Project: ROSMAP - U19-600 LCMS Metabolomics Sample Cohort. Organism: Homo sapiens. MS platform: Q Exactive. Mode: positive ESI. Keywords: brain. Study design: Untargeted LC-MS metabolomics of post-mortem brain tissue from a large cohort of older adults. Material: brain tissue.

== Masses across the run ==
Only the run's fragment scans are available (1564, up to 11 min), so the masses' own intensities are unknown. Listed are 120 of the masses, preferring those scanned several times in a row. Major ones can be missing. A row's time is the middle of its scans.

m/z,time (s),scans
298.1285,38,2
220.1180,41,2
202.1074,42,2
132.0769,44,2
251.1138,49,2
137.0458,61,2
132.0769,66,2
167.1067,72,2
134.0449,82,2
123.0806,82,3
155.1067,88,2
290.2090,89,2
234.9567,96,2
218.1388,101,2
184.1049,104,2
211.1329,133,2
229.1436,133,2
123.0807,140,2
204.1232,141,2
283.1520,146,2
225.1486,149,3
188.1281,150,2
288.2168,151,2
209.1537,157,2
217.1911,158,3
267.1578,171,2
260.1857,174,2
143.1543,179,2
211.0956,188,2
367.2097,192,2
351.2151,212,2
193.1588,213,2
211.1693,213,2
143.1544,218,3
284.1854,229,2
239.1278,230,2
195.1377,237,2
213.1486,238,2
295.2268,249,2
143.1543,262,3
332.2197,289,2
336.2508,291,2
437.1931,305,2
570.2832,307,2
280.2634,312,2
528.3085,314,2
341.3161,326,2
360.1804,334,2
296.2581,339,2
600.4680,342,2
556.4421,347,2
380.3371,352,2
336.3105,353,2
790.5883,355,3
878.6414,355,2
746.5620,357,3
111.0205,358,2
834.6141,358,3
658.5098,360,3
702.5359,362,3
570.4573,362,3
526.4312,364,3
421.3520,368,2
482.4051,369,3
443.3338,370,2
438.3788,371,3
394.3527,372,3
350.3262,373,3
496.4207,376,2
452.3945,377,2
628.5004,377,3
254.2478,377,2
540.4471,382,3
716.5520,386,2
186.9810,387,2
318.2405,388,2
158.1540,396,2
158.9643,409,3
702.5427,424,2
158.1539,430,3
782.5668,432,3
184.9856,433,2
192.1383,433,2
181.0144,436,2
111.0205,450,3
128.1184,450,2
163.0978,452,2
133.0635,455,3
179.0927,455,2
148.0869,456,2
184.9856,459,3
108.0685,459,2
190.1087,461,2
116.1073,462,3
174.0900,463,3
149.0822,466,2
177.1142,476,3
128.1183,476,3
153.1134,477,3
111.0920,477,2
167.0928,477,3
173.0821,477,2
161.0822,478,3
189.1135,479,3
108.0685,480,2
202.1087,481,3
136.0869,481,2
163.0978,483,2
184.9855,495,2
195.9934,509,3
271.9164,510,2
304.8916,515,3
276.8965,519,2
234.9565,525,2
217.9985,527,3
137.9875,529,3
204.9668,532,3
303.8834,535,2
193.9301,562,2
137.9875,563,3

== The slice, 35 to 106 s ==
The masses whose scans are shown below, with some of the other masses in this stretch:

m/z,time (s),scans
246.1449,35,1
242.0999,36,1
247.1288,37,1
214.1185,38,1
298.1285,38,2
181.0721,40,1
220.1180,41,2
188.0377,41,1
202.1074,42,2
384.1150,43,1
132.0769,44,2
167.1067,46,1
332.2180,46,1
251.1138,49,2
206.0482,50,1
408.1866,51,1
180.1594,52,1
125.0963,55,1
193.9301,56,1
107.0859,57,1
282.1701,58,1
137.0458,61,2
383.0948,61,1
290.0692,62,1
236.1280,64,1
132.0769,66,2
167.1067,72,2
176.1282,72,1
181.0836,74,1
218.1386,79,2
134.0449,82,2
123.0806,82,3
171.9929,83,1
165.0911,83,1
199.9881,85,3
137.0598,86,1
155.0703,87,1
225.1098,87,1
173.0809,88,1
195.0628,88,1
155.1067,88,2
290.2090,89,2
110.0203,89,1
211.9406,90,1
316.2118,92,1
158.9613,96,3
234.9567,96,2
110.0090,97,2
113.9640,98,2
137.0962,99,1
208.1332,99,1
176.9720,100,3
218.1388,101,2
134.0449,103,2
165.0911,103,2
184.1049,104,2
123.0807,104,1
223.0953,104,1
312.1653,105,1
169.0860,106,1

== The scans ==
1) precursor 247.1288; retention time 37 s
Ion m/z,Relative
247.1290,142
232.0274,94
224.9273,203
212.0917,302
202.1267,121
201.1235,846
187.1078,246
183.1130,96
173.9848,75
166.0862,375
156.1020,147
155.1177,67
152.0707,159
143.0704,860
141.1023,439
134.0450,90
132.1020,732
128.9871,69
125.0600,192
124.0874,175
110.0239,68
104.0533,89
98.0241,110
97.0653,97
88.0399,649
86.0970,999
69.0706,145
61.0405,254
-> Tentative: aspartylleucine (C10H18N2O5, [M+H]+), OC(=O)C(CC(C)C)NC(=O)C(N)CC(=O)O, or a close isomer. Class: Organic acids and derivatives > Carboxylic acids and derivatives.
Assigned peaks:
247.1290 precursor
212.0917 C10H14NO4+ (loss of H2O + NH3)
201.1235 C9H17N2O3+ (loss of CH2O2)
187.1078 C8H15N2O3+ (loss of C2H4O2)
183.1130 C9H15N2O2+ (loss of CH2O2 + H2O)
166.0862 C9H12NO2+
156.1020 C8H14NO2+ (loss of C2H5NO3)
155.1177 C8H15N2O+ (loss of C2H4O4)
152.0707 C8H10NO2+
141.1023 C7H13N2O+
132.1020 C6H14NO2+
110.0239 C5H4NO2+
98.0241 C4H4NO2+
88.0399 C3H6NO2+
86.0970 C5H12N+
69.0706 C5H9+

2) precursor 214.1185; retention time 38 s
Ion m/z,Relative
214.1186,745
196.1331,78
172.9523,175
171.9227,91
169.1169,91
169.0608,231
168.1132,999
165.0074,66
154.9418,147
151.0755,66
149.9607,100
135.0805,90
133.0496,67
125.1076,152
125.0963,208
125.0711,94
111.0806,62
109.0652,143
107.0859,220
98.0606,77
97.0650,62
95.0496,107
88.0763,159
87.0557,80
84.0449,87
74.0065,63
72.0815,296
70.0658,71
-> C9H16N3O3+; most likely C9H15N3O3 as [M+H]+. No structure assigned. Confidence 0.77. Likely class: Carboxylic acids and derivatives.
Assigned peaks:
214.1186 precursor
169.0608 C7H9N2O3+ (loss of C2H7N)
168.1132 C8H14N3O+ (loss of CH2O2)
125.1076 C7H13N2+ (loss of C2H3NO3)
125.0963 C8H13O+ (loss of CH3N3O2)
125.0711 C6H9N2O+ (loss of C3H7NO2)
111.0806 C7H11O+
109.0652 C7H9O+
107.0859 C8H11+
98.0606 C5H8NO+
97.0650 C6H9O+
95.0496 C6H7O+
88.0763 C4H10NO+
87.0557 C3H7N2O+
84.0449 C4H6NO+
72.0815 C4H10N+
70.0658 C4H8N+

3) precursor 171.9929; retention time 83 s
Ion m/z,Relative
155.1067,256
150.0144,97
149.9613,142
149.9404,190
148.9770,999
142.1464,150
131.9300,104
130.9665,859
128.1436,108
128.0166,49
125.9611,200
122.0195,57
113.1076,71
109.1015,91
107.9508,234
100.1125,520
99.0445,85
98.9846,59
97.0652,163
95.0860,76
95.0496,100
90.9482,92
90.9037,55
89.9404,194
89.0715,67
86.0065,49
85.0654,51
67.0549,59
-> Reads as inorganic or metal-containing ion. Confidence 0.80.

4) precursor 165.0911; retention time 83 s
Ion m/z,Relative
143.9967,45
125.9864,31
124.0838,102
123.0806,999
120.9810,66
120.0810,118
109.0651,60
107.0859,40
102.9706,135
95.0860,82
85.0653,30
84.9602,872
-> Neutral losses: C2H2O to 123.0806. Small ions: 123.0806 C8H11O+, 120.0810 C8H10N+, 109.0651 C7H9O+, 95.0860 C7H11+. Formula: undetermined. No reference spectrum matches.

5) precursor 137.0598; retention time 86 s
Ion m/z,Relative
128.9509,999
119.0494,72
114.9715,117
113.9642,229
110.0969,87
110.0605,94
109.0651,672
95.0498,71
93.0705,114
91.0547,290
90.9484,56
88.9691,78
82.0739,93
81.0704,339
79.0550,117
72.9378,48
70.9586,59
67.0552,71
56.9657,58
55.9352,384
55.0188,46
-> The ion is C8H9O2+. A better scan would help confirm this.

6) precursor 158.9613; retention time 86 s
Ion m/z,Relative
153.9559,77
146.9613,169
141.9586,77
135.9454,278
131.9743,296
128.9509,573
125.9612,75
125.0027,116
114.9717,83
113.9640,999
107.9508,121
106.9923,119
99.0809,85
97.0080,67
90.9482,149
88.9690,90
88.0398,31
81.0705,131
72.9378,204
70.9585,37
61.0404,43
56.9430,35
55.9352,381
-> Reads as salt cluster ion. Confidence 0.80.

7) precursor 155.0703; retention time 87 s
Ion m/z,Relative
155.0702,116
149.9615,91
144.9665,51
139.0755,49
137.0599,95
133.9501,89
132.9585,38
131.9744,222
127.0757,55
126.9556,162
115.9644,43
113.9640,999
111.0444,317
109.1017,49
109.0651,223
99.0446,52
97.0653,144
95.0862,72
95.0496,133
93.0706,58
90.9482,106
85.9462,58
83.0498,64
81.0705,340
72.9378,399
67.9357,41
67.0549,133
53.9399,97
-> The ion is C8H11O3+. Much of the strong signal is not assigned to this ion.

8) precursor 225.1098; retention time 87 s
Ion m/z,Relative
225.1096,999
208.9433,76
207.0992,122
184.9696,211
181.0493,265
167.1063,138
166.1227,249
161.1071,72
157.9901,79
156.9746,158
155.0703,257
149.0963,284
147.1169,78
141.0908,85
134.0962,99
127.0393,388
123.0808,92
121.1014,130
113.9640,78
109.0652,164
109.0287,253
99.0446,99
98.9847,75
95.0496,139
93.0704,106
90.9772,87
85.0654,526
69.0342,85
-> C10H18NaO4+; most likely C10H18O4 as [M+Na]+. No structure assigned. A better scan would help confirm this. Confidence 0.79.
Assigned peaks:
225.1096 precursor
207.0992 C10H16NaO3+ (loss of H2O)
167.1063 C10H15O2+
155.0703 C8H11O3+
149.0963 C10H13O+
141.0908 C8H13O2+ (loss of C2H5NaO2)
127.0393 C6H7O3+
123.0808 C8H11O+
121.1014 C9H13+
109.0652 C7H9O+
109.0287 C6H5O2+
99.0446 C5H7O2+
95.0496 C6H7O+
93.0704 C7H9+
85.0654 C5H9O+
69.0342 C4H5O+

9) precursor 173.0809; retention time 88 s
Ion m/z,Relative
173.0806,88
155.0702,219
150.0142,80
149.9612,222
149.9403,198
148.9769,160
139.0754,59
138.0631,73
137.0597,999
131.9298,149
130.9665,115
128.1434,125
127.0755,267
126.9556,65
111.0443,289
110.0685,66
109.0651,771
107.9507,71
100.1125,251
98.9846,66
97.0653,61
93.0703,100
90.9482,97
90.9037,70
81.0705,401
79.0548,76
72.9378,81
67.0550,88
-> C8H13O4+; most likely C8H12O4 as [M+H]+. No structure assigned. Confidence 0.80.
Assigned peaks:
173.0806 precursor
155.0702 C8H11O3+ (loss of H2O)
137.0597 C8H9O2+ (loss of 2 H2O)
127.0755 C7H11O2+ (loss of CH2O2)
111.0443 C6H7O2+ (loss of C2H6O2)
109.0651 C7H9O+ (loss of CH2O2 + H2O)
97.0653 C6H9O+ (loss of C2H4O3)
93.0703 C7H9+ (loss of CH4O4)
81.0705 C6H9+ (loss of C2H4O4)
79.0548 C6H7+ (loss of C2H6O4)
67.0550 C5H7+

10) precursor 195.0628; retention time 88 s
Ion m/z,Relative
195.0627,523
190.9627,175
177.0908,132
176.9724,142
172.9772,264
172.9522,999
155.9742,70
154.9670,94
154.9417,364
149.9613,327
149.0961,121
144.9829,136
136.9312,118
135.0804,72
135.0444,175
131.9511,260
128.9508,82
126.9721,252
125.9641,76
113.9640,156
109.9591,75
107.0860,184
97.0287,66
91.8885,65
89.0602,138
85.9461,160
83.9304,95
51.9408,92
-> Appears at about the same time as scan 9, and together they fit one molecule, C8H12O4, as [M+H]+ there and [M+Na]+ here. That would make the ion C8H12NaO4+.

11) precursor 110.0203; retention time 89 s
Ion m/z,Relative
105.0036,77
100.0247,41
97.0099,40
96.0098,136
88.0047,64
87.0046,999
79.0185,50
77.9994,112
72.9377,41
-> Reads as inorganic or metal-containing ion. A better scan would help confirm this. Confidence 0.89.

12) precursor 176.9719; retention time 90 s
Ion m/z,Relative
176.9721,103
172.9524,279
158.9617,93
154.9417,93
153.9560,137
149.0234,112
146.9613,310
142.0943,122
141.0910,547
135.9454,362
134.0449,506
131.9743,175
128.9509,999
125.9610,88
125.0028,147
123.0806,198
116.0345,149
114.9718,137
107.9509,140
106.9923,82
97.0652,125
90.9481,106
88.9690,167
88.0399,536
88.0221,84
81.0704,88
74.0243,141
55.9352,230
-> Probably not a sample metabolite as such: iron adduct ion, FeC3H7NO4+. Confidence 0.94.

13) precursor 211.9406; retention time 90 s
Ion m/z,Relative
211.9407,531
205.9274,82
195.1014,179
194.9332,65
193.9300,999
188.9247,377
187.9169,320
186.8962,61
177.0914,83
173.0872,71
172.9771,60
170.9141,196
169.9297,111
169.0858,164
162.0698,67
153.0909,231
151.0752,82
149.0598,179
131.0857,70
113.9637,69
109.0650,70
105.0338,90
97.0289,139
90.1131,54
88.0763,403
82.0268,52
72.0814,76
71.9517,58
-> Reads as inorganic or metal-containing ion. Confidence 0.80.

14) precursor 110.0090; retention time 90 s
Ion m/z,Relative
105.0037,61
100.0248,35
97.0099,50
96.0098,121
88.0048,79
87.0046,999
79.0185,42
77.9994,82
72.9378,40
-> Probably not a sample metabolite as such: magnesium adduct ion, MgC3H4NO2+. Confidence 0.94.

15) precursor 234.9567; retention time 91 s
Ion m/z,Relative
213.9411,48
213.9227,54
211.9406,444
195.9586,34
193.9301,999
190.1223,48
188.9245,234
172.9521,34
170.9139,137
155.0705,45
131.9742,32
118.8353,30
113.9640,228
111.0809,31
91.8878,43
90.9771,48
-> Reads as inorganic or metal-containing ion. Confidence 0.80.

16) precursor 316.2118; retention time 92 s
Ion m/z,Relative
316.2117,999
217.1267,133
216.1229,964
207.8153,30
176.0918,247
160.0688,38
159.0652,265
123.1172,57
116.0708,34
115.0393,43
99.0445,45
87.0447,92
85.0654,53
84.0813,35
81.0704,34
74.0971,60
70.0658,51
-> Tentatively COC(=O)CCC(=O)OCCN1C(C)(C)CC(O)CC1(C)C (C16H29NO5, [M+H]+). Confidence 0.63.
Assigned peaks:
316.2117 precursor
216.1229 C10H18NO4+
176.0918 C7H14NO4+
159.0652 C7H11O4+
123.1172 C9H15+
115.0393 C5H7O3+
99.0445 C5H7O2+
87.0447 C4H7O2+
85.0654 C5H9O+
74.0971 C4H12N+
70.0658 C4H8N+
Candidates for C16H29NO5 [M+H]+, with the chance of each:
63% COC(=O)CCC(=O)OCCN1C(C)(C)CC(O)CC1(C)C
6% C=C(CC(=O)OC)OOCCN1C(C)(C)CC(O)CC1(C)C
3% COC(=O)CCC(=O)OCCN1C(C)(C)CCC(O)C1(C)C
28% something else

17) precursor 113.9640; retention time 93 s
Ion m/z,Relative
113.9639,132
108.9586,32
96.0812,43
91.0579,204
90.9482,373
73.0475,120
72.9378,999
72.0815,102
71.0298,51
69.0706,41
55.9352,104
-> Probably not a sample metabolite as such: iron adduct ion, FeC2H4NO+. Confidence 0.97.

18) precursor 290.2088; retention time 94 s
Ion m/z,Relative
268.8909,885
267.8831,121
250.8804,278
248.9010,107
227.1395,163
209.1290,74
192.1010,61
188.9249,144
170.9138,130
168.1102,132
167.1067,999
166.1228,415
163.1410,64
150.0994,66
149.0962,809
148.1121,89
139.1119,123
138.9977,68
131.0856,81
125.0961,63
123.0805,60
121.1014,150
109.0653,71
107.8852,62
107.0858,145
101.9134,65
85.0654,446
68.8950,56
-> Small ions: 166.1228 C10H16NO+, 139.1119 C9H15O+, 125.0961 C8H13O+, 123.0805 C8H11O+, 121.1014 C9H13+, 109.0653 C7H9O+, 107.0858 C8H11+, 85.0654 C5H9O+. Formula: undetermined. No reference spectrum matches.

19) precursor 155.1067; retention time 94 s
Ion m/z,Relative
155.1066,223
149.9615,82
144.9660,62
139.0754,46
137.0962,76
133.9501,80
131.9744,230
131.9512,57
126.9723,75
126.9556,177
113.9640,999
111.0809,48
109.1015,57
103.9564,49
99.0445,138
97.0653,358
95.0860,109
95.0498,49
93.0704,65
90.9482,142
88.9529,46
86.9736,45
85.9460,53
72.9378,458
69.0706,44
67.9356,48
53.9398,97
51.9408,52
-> The ion is C9H15O2+. A better scan would help confirm this. Much of the strong signal is not assigned to this ion.

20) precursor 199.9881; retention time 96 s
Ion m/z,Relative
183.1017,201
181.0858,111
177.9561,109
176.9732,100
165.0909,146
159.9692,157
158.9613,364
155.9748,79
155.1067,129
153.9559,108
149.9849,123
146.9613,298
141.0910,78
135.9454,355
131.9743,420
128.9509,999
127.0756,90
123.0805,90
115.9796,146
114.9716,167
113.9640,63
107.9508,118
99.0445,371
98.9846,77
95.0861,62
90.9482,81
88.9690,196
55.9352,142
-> Probably not a sample metabolite as such: iron adduct ion, FeC5H8N2O3+. Confidence 0.96.

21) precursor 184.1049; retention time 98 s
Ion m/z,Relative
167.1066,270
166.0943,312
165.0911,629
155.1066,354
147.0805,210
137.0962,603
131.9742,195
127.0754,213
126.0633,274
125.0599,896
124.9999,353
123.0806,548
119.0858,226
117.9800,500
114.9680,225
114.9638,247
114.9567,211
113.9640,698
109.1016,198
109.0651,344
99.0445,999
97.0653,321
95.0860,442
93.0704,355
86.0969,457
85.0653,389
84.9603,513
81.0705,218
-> Small ions: 109.1016 C8H13+, 86.0969 C5H12N+, 85.0653 C5H9O+. Formula: undetermined. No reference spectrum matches.

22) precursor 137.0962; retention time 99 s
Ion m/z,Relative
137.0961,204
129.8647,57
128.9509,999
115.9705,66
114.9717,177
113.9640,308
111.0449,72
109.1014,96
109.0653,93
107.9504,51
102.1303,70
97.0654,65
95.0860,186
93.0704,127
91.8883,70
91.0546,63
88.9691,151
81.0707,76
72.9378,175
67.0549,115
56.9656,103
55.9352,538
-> C9H13O+; most likely C9H12O as [M+H]+. No structure assigned. Much of the strong signal is not assigned to this ion.

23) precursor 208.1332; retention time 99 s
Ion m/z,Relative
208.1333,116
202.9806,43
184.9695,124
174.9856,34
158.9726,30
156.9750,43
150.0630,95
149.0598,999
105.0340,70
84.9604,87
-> [M]+ of C12H18NO2, probably Benzoylcholine, C[N+](C)(C)CCOC(=O)c1ccccc1. Confidence 0.82. Likely class: Benzene and substituted derivatives.
Assigned peaks:
208.1333 precursor
149.0598 C9H9O2+ (loss of C3H9N)
105.0340 C7H5O+ benzoyl
Candidates for C12H18NO2 [M]+, with the chance of each:
82% Benzoylcholine, C[N+](C)(C)CCOC(=O)c1ccccc1
18% something else

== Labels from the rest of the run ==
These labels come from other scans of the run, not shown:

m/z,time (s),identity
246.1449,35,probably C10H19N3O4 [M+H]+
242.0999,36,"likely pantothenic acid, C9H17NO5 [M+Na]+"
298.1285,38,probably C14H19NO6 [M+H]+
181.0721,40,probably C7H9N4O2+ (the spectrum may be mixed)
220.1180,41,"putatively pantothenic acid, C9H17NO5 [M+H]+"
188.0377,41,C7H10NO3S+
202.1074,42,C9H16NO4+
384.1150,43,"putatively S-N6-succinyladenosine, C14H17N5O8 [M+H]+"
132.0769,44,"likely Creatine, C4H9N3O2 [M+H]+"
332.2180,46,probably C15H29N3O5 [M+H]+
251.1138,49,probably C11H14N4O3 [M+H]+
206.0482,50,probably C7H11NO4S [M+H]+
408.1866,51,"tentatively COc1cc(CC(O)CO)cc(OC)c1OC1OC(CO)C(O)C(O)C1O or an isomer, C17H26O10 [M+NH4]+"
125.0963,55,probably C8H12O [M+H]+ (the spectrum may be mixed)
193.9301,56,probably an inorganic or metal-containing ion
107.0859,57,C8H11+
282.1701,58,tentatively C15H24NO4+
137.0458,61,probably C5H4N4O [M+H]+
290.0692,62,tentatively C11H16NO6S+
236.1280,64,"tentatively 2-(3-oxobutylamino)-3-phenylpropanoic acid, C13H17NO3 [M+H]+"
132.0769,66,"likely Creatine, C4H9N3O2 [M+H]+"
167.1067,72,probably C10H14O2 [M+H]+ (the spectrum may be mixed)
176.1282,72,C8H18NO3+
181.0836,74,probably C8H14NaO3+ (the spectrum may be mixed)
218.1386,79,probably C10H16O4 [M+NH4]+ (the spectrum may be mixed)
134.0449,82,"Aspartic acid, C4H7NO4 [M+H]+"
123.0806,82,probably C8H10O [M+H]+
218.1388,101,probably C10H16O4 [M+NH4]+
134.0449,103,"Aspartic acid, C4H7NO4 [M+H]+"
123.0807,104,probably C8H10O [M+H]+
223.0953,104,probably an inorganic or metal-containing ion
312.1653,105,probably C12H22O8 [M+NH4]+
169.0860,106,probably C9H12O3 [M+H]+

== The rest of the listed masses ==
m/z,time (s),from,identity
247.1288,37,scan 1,"tentatively aspartylleucine or an isomer, C10H18N2O5 [M+H]+"
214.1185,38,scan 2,probably C9H15N3O3 [M+H]+
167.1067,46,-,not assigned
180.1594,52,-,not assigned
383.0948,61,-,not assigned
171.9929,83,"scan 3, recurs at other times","probably an inorganic or metal-containing ion (perhaps background, or a peak's tail)"
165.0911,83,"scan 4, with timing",probably [M+H-2H2O]+ of the molecule that gives 218.1386 (C10H16O4)
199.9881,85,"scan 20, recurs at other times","probably an iron adduct ion (perhaps background, or a peak's tail)"
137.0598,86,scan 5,probably C8H9O2+
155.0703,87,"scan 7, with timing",probably [M+H-H2O]+ of the molecule that gives 173.0809 (C8H12O4)
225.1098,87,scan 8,probably C10H18O4 [M+Na]+
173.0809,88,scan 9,probably C8H12O4 [M+H]+
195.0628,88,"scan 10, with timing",probably [M+Na]+ of the molecule that gives 173.0809 (C8H12O4)
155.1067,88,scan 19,probably C9H15O2+ (the spectrum may be mixed)
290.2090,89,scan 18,not assigned
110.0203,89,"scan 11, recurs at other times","probably an inorganic or metal-containing ion (perhaps background, or a peak's tail)"
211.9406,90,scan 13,probably an inorganic or metal-containing ion
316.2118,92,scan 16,"tentatively COC(=O)CCC(=O)OCCN1C(C)(C)CC(O)CC1(C)C, C16H29NO5 [M+H]+, usually a lab contaminant"
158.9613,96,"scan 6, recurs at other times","probably a salt cluster ion (perhaps background, or a peak's tail)"
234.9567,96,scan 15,probably an inorganic or metal-containing ion
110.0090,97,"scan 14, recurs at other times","probably a magnesium adduct ion (perhaps background, or a peak's tail)"
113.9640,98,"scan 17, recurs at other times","probably an iron adduct ion (perhaps background, or a peak's tail)"
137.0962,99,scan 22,probably C9H12O [M+H]+ (the spectrum may be mixed)
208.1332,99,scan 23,"likely Benzoylcholine, C12H18NO2 [M]+"
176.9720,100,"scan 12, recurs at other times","probably an iron adduct ion (perhaps background, or a peak's tail)"
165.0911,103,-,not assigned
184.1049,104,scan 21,not assigned

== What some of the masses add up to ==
- At 79 s, 2 masses probably come from one molecule, C10H16O4: 218.1386 [M+NH4]+ and 165.0911 [M+H-2H2O]+.
- At 88 s, 3 masses probably come from one molecule, C8H12O4: 173.0809 [M+H]+, 195.0628 [M+Na]+ and 155.0703 [M+H-H2O]+.